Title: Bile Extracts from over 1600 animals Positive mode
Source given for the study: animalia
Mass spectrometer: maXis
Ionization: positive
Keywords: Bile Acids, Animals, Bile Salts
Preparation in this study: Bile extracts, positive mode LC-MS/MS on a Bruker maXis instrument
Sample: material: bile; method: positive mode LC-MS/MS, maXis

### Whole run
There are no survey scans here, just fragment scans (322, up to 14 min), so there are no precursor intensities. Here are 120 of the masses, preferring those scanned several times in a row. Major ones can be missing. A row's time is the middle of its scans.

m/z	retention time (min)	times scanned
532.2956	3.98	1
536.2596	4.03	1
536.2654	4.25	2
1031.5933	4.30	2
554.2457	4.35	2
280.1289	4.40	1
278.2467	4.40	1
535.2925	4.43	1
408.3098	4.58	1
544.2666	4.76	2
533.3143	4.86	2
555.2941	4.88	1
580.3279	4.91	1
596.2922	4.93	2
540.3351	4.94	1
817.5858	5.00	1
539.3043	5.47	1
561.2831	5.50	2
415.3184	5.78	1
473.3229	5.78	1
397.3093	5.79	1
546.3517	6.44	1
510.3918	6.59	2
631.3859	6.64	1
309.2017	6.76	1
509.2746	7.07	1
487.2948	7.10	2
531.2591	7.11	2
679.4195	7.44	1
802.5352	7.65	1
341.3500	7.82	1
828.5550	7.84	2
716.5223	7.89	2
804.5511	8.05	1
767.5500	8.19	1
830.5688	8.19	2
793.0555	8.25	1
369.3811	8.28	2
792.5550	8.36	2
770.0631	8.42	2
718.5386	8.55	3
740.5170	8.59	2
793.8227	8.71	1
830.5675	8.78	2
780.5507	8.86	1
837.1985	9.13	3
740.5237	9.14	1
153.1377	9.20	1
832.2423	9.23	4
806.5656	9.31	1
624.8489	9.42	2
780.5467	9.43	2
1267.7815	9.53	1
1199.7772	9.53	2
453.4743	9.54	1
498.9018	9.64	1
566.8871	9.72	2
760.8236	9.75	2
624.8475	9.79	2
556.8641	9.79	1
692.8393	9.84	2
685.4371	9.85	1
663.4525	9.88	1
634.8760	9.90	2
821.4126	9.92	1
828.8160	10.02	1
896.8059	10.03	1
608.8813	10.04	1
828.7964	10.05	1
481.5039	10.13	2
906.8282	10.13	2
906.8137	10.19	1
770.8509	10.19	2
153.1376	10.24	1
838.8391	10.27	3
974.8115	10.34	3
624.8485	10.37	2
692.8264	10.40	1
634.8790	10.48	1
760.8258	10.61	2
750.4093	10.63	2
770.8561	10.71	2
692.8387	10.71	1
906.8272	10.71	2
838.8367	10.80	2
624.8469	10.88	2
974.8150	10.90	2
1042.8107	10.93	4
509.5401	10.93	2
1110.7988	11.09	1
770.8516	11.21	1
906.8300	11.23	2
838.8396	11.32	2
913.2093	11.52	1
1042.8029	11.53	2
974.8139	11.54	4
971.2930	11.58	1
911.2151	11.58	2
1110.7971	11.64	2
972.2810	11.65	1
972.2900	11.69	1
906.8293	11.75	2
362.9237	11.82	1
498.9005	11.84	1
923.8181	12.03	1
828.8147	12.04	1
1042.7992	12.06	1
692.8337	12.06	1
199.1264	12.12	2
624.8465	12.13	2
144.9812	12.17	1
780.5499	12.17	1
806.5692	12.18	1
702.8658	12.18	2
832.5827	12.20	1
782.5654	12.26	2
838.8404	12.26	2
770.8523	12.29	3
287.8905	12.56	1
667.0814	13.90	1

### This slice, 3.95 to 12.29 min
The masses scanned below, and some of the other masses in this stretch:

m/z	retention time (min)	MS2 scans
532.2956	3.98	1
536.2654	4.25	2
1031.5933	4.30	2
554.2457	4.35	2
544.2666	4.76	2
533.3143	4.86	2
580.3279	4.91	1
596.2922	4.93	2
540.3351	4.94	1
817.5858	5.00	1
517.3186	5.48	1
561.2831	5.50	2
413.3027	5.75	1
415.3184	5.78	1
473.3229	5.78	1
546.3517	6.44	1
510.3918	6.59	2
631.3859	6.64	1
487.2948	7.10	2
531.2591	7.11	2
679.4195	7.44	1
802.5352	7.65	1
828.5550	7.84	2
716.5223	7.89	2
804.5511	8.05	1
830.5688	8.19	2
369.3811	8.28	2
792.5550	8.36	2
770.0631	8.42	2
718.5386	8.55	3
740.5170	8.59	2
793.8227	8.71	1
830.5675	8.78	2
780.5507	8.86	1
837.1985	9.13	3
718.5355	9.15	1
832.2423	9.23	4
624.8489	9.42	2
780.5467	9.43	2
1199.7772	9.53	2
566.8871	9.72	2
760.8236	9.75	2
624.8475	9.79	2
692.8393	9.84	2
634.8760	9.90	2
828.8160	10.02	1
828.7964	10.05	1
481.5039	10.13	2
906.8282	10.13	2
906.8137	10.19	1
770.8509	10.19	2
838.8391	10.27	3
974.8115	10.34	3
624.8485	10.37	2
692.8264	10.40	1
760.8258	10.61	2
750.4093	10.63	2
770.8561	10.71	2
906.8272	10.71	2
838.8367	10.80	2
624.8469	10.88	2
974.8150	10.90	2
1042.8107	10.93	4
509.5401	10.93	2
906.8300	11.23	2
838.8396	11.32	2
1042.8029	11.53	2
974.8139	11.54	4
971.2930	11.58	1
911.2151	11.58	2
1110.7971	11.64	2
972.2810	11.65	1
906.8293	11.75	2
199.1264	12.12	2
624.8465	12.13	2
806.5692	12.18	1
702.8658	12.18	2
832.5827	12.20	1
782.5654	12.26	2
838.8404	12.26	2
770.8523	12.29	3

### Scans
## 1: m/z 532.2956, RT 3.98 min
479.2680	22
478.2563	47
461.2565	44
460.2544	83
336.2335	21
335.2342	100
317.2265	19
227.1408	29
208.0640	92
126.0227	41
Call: Likely formula C26H45NO8S ([M+H]+, ion C26H46NO8S+). Likely class: Steroids and steroid derivatives.
Annotated peaks:
  126.0227: C2H8NO3S+
  208.0640: C7H14NO4S+
  227.1408: C16H19O+
  335.2342: C24H31O+
  460.2544: C26H38NO4S+
  461.2565: C23H41O7S+ (loss of C3H5NO)
  479.2680: C23H43O8S+ (loss of C3H3N)
Ranked candidates for C26H45NO8S [M+H]+:
  CC(CCC(=O)NCCS(=O)(=O)O)C1CCC2C3C(O)CC4C(O)C(O)CCC4(C)C3CC(O)C12C 5%
  CC(CCC(=O)NCCS(=O)(=O)O)C1CCC2C3C(O)C(O)C4CC(O)CCC4(C)C3CC(O)C12C (in silico) 4%
  CC(CCC(=O)NCCS(=O)(=O)O)C1CCC2(O)C3C(O)CC4CC(O)CC(O)C4(C)C3CCC12C 4%
  not listed 87%

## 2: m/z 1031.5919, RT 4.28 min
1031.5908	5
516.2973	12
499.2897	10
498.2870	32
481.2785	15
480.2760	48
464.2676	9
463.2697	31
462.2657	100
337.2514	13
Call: Ion formula C52H91N2O14S2+; adduct and structure open.

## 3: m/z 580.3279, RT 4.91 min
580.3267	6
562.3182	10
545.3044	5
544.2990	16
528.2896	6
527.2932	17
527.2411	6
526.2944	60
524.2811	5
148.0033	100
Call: Likely formula C29H51NO7S ([M+Na]+, ion C29H51NNaO7S+). Likely class: Steroids and steroid derivatives.
Annotated peaks:
  562.3182: C29H49NNaO6S+ (loss of H2O)
  580.3267: precursor

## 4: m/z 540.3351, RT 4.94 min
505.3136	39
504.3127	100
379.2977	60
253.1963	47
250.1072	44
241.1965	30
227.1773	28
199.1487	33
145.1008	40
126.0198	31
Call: Ion formula C29H50NO6S+; adduct and structure open.
Annotated peaks:
  126.0198: C5H4NO3+
  145.1008: C11H13+
  199.1487: C15H19+
  227.1773: C17H23+
  250.1072: C13H16NO4+
  379.2977: C27H39O+
  504.3127: C29H46NO4S+ (loss of 2 H2O)
Ranked candidates for C29H51NO7S [M+H-H2O]+:
  CC(CCCC(C)C1CCC2C3C(O)CC4CC(O)CCC4(C)C3CC(O)C12C)C(=O)NCCS(=O)(=O)O 26%
  not listed 74%

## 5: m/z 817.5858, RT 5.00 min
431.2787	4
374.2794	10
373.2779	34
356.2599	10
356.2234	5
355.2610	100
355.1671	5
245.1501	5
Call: Ion formula C48H81O10+; adduct and structure open.
Annotated peaks:
  355.1671: C25H23O2+
  355.2610: C24H35O2+
  431.2787: C26H39O5+

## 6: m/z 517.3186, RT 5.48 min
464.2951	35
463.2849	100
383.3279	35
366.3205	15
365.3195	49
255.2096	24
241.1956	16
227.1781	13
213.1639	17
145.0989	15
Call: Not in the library, but it fragments like 5beta-Cholestane-3alpha,7alpha,12alpha,26-tetrol (CC(CO)CCCC(C)C1CCC2C3C(O)CC4CC(O)CCC4(C)C3CC(O)C12C) offset by +79.9568 = +O3S. So [M+H]+ of C27H48O7S. Treat the relationship as a lead only.
Annotated peaks:
  213.1639: C16H21+
  227.1781: C17H23+
  241.1956: C18H25+
  255.2096: C19H27+
  365.3195: C24H45S+
  463.2849: C27H43O4S+ (loss of 3 H2O)

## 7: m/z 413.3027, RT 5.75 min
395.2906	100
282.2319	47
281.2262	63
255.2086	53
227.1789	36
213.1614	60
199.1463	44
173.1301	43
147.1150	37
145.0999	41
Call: Level 3: related to the [M+H-2H2O]+ ion of Anhydroscymnol, CC(CCC1OCC1CO)C1CCC2C3C(O)CC4CC(O)CCC4(C)C3CC(O)C12C, with -H2 (-2.0157 Da). Ion formula C27H41O3+. Treat the relationship as a lead only.
Annotated peaks:
  145.0999: C11H13+
  199.1463: C15H19+
  213.1614: C16H21+
  227.1789: C17H23+
  255.2086: C19H27+
  281.2262: C21H29+
  395.2906: C27H39O2+ (loss of H2O)

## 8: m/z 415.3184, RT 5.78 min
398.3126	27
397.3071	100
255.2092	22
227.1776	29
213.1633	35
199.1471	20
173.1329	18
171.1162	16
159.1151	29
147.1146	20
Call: [M+H-2H2O]+ of trihydroxycholestanoic acid (C27H46O5); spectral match. CC(CCCC(C)C1CCC2C3C(O)CC4CC(O)CCC4(C)C3CC(O)C12C)C(=O)O Regioisomers cannot be ruled out by MS2.
Annotated peaks:
  159.1151: C12H15+
  171.1162: C13H15+
  173.1329: C13H17+
  199.1471: C15H19+
  213.1633: C16H21+
  227.1776: C17H23+
  255.2092: C19H27+
  397.3071: C27H41O2+ (loss of H2O)

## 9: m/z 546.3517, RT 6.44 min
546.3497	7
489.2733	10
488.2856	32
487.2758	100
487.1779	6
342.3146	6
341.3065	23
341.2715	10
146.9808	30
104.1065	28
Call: Level 3: C26H54NO7P | [M+Na]+ | LPC 18:0 or isomer. Branching and the place of the chain on the backbone are not determined.
Annotated peaks:
  104.1065: C5H14NO+
  146.9808: C2H5NaO4P+
  341.3065: C21H41O3+
  487.2758: C23H45NaO7P+ (loss of C3H9N)
  546.3497: precursor

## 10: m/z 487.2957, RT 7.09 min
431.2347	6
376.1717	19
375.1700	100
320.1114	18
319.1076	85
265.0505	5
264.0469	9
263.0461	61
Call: Tentatively CC(C)(C)c1cc2c(c(C(C)(C)C)c1)OP(=O)(O)Oc1c(cc(C(C)(C)C)cc1C(C)(C)C)C2 (C29H43O4P, [M+H]+).
Annotated peaks:
  263.0461: C13H12O4P+
  319.1076: C17H20O4P+
  375.1700: C21H28O4P+
  431.2347: C25H36O4P+ (loss of C4H8)
Ranked candidates for C29H43O4P [M+H]+:
  CC(C)(C)c1cc2c(c(C(C)(C)C)c1)OP(=O)(O)Oc1c(cc(C(C)(C)C)cc1C(C)(C)C)C2 58%
  not listed 42%

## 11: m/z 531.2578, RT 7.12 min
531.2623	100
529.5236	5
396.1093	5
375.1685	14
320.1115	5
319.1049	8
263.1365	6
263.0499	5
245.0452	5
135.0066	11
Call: Appears at about the same time as scan 10, and together they fit one molecule, C29H43O4P, as [M+H]+ there and [M+2Na-H]+ here. Going by this scan only: Best formula C33H33F3N2O as [M+H]+; not identified further.
Annotated peaks:
  135.0066: C5H2F3O+
  531.2623: precursor

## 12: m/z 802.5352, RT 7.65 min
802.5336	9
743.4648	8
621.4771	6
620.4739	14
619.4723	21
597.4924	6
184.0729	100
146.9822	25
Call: Ion formula C44H78NNaO8P+; adduct and structure open. Likely class: Glycerophospholipids.
Annotated peaks:
  146.9822: C2H5NaO4P+
  743.4648: C41H69NaO8P+ (loss of C3H9N)
  802.5336: precursor

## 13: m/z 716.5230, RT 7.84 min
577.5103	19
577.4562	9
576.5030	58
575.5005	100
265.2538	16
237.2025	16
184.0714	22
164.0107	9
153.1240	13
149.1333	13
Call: Ion formula C39H75NO8P+; adduct and structure open. Likely class: Glycerophospholipids.
Annotated peaks:
  149.1333: C11H17+
  164.0107: C4H7NO4P+
  184.0714: C5H15NO4P+
  265.2538: C18H33O+
  575.5005: C37H67O4+
  577.4562: C32H66O6P+

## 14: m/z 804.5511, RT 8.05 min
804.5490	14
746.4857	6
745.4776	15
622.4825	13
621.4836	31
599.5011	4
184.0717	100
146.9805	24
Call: [M+H]+ of PC 38:7, C46H78NO8P.
Annotated peaks:
  184.0717: C5H15NO4P+
  599.5011: C39H67O4+
  745.4776: C43H70O8P+ (loss of C3H9N)
  804.5490: precursor

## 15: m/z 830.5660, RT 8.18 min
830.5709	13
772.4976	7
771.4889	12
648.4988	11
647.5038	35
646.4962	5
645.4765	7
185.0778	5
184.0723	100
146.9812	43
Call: Ion formula C46H82NNaO8P+; adduct and structure open.
Annotated peaks:
  146.9812: C2H5NaO4P+
  771.4889: C43H73NaO8P+ (loss of C3H9N)
  830.5709: precursor

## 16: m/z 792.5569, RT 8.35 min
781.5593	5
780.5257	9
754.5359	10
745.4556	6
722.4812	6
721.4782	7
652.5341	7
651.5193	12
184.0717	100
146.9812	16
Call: Ion formula probably C45H79NO8P+.
Annotated peaks:
  184.0717: C5H15NO4P+
  721.4782: C41H70O8P+ (loss of C4H9N)
  722.4812: C40H69NO8P+ (loss of C5H10)
  754.5359: C42H77NO8P+ (loss of C3H2)

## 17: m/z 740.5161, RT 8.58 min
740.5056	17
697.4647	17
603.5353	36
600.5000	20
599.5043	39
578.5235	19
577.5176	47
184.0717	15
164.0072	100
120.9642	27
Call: Ion formula probably C39H76NNaO8P+.
Annotated peaks:
  164.0072: C2H8NNaO4P+
  599.5043: C37H68NaO4+
  603.5353: C37H72NaO4+

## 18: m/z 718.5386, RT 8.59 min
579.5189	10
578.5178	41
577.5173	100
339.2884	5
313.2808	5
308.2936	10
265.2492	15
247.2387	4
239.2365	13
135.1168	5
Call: Level 3: PE 34:1 | C39H76NO8P | [M+H]+.
Annotated peaks:
  135.1168: C10H15+
  239.2365: C16H31O+
  308.2936: C20H38NO+
  339.2884: C21H39O3+
  577.5173: C37H69O4+

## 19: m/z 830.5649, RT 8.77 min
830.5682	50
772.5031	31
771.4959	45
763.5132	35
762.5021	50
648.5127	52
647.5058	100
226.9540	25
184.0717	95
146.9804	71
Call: Ion formula probably C46H82NNaO8P+.
Annotated peaks:
  146.9804: C2H5NaO4P+
  762.5021: C41H74NNaO8P+ (loss of C5H8)
  771.4959: C43H73NaO8P+ (loss of C3H9N)
  830.5682: precursor

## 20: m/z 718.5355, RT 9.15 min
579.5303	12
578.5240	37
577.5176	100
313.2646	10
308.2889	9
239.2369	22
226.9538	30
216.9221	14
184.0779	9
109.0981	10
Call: Ion formula C39H77NO8P+; adduct and structure open.
Annotated peaks:
  239.2369: C16H31O+
  577.5176: C37H69O4+

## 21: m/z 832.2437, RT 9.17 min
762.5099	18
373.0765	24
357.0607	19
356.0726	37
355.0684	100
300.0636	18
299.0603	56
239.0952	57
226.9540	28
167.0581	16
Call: Likely siloxane background ion.

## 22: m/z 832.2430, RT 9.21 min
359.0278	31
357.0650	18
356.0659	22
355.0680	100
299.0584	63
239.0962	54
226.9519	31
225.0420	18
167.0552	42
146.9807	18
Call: Likely siloxane background ion.

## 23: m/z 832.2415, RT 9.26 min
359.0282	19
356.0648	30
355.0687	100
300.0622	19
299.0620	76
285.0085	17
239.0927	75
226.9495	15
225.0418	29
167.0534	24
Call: Likely siloxane background ion.

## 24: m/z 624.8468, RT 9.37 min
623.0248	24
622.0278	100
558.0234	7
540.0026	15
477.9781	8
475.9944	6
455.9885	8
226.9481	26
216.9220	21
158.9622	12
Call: Likely inorganic or metal-containing ion. This scan alone may not settle the call.

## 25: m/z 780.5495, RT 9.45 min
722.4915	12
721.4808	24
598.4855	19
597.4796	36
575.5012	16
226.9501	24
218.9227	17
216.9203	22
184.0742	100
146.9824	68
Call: Likely the lipid PC 36:5 (C44H78NO8P, [M+H]+).
Annotated peaks:
  146.9824: C4H4O4P+
  575.5012: C37H67O4+
  721.4808: C41H70O8P+ (loss of C3H9N)

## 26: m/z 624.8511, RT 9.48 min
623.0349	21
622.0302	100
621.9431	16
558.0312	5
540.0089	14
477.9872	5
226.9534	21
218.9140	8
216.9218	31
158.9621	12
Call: Likely inorganic or metal-containing ion. This scan alone may not settle the call.

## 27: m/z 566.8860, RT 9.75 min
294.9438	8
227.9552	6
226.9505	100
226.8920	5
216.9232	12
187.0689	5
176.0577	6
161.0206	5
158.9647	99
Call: Likely salt cluster ion.

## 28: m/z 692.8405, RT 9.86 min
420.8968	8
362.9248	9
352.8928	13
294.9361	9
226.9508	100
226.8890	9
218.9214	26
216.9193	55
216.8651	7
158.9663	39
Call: Likely inorganic or metal-containing ion.

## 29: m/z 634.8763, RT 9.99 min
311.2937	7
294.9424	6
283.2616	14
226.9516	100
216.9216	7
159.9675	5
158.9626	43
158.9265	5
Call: Likely salt cluster ion.

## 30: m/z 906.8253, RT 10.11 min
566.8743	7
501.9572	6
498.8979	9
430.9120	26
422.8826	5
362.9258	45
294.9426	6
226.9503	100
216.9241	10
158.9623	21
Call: Likely salt cluster ion.

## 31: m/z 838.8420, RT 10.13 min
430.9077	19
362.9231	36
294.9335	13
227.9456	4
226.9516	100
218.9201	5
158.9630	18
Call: Likely salt cluster ion.

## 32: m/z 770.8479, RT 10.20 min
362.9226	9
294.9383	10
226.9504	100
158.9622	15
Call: Likely salt cluster ion.

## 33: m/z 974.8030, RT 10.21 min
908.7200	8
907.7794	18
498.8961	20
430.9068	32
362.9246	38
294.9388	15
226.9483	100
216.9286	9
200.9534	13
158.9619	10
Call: Probably not a sample metabolite as such: salt cluster ion, C14H10O24F6Na13+. This scan alone may not settle the call.

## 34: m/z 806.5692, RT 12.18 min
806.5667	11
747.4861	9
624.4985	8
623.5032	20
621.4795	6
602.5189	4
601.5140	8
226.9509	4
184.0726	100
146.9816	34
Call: Likely formula C46H80NO8P ([M+H]+, ion C46H81NO8P+).
Annotated peaks:
  184.0726: C5H15NO4P+
  621.4795: C34H70O7P+
  806.5667: precursor

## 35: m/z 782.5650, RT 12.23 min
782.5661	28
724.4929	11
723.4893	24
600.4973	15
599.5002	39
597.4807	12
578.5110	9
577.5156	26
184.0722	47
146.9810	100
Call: [M+Na]+ of PC 34:1, C42H82NO8P.
Annotated peaks:
  146.9810: C2H5NaO4P+
  600.4973: C36H67NNaO4+
  723.4893: C39H73NaO8P+ (loss of C3H9N)
  782.5661: precursor

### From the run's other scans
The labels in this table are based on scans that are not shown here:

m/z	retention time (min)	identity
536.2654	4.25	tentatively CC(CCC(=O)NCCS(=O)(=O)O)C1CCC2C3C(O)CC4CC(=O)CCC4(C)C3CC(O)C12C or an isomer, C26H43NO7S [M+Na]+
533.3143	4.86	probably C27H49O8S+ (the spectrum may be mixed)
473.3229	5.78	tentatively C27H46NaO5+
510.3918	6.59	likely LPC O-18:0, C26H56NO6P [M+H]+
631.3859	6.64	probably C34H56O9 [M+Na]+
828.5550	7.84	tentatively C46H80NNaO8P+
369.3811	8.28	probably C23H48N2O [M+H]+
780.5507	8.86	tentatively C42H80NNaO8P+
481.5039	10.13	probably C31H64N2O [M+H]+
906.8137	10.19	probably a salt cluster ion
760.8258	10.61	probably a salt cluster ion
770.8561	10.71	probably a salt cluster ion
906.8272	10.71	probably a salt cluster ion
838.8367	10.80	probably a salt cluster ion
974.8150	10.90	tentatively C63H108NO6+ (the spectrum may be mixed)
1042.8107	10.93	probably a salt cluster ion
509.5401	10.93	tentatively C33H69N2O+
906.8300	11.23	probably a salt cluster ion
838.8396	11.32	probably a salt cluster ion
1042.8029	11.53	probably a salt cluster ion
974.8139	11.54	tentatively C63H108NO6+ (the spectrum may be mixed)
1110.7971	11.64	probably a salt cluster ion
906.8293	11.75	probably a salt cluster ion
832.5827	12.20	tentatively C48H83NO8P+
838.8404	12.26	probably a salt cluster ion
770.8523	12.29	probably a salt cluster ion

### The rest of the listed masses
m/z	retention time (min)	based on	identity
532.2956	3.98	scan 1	probably C26H45NO8S [M+H]+
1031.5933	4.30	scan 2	C52H91N2O14S2+
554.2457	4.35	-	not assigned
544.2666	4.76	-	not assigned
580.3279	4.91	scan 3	probably C29H51NO7S [M+Na]+
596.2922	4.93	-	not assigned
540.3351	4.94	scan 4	C29H50NO6S+
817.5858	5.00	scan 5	C48H81O10+
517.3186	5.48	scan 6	probably C27H48O7S [M+H]+
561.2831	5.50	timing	probably [M+2Na-H]+ of the molecule that gives 517.3186 (C27H48O7S)
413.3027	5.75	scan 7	C27H41O3+
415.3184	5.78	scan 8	putatively trihydroxycholestanoic acid, C27H46O5 [M+H-2H2O]+
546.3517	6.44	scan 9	tentatively LPC 18:0 or an isomer, C26H54NO7P [M+Na]+
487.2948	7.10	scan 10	tentatively CC(C)(C)c1cc2c(c(C(C)(C)C)c1)OP(=O)(O)Oc1c(cc(C(C)(C)C)cc1C(C)(C)C)C2, C29H43O4P [M+H]+, usually a lab contaminant
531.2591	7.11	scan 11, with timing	probably C33H33F3N2O [M+H]+, though it may just be [M+2Na-H]+ of the molecule that gives 487.2948 (C29H43O4P), usually a lab contaminant
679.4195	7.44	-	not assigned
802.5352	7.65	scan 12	C44H78NNaO8P+
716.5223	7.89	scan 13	C39H75NO8P+
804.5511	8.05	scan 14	PC 38:7, C46H78NO8P [M+H]+
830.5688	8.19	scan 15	C46H82NNaO8P+
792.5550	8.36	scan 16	tentatively C45H79NO8P+
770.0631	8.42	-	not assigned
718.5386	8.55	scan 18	PE 34:1, C39H76NO8P [M+H]+
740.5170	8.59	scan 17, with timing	probably [M+Na]+ of the molecule that gives 718.5386 (PE 34:1)
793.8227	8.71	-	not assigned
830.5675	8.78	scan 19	tentatively C46H82NNaO8P+
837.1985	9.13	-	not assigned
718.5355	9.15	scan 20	C39H77NO8P+
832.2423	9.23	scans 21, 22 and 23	probably a siloxane background ion
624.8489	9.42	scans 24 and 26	probably an inorganic or metal-containing ion
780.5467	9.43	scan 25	likely PC 36:5, C44H78NO8P [M+H]+
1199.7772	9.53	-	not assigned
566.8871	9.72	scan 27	probably a salt cluster ion
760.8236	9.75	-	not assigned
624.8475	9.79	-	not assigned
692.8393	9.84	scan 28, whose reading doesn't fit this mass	not assigned
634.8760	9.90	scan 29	probably a salt cluster ion
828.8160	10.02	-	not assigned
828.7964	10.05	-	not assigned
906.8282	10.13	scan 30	probably a salt cluster ion
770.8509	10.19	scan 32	probably a salt cluster ion
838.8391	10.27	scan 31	probably a salt cluster ion
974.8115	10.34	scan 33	probably a salt cluster ion
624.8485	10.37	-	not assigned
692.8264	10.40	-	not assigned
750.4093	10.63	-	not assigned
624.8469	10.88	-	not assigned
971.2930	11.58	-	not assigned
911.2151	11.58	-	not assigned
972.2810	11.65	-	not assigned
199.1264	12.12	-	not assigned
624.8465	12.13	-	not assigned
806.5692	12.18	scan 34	probably C46H80NO8P [M+H]+
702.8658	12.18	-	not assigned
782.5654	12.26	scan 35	PC 34:1, C42H82NO8P [M+Na]+

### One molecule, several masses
- At 5.48 min, 2 masses probably come from one molecule, C27H48O7S: 517.3186 [M+H]+ and 561.2831 [M+2Na-H]+.
- At 8.55 min, 2 masses probably come from one molecule, PE 34:1 (C39H76NO8P): 718.5386 [M+H]+ and 740.5170 [M+Na]+.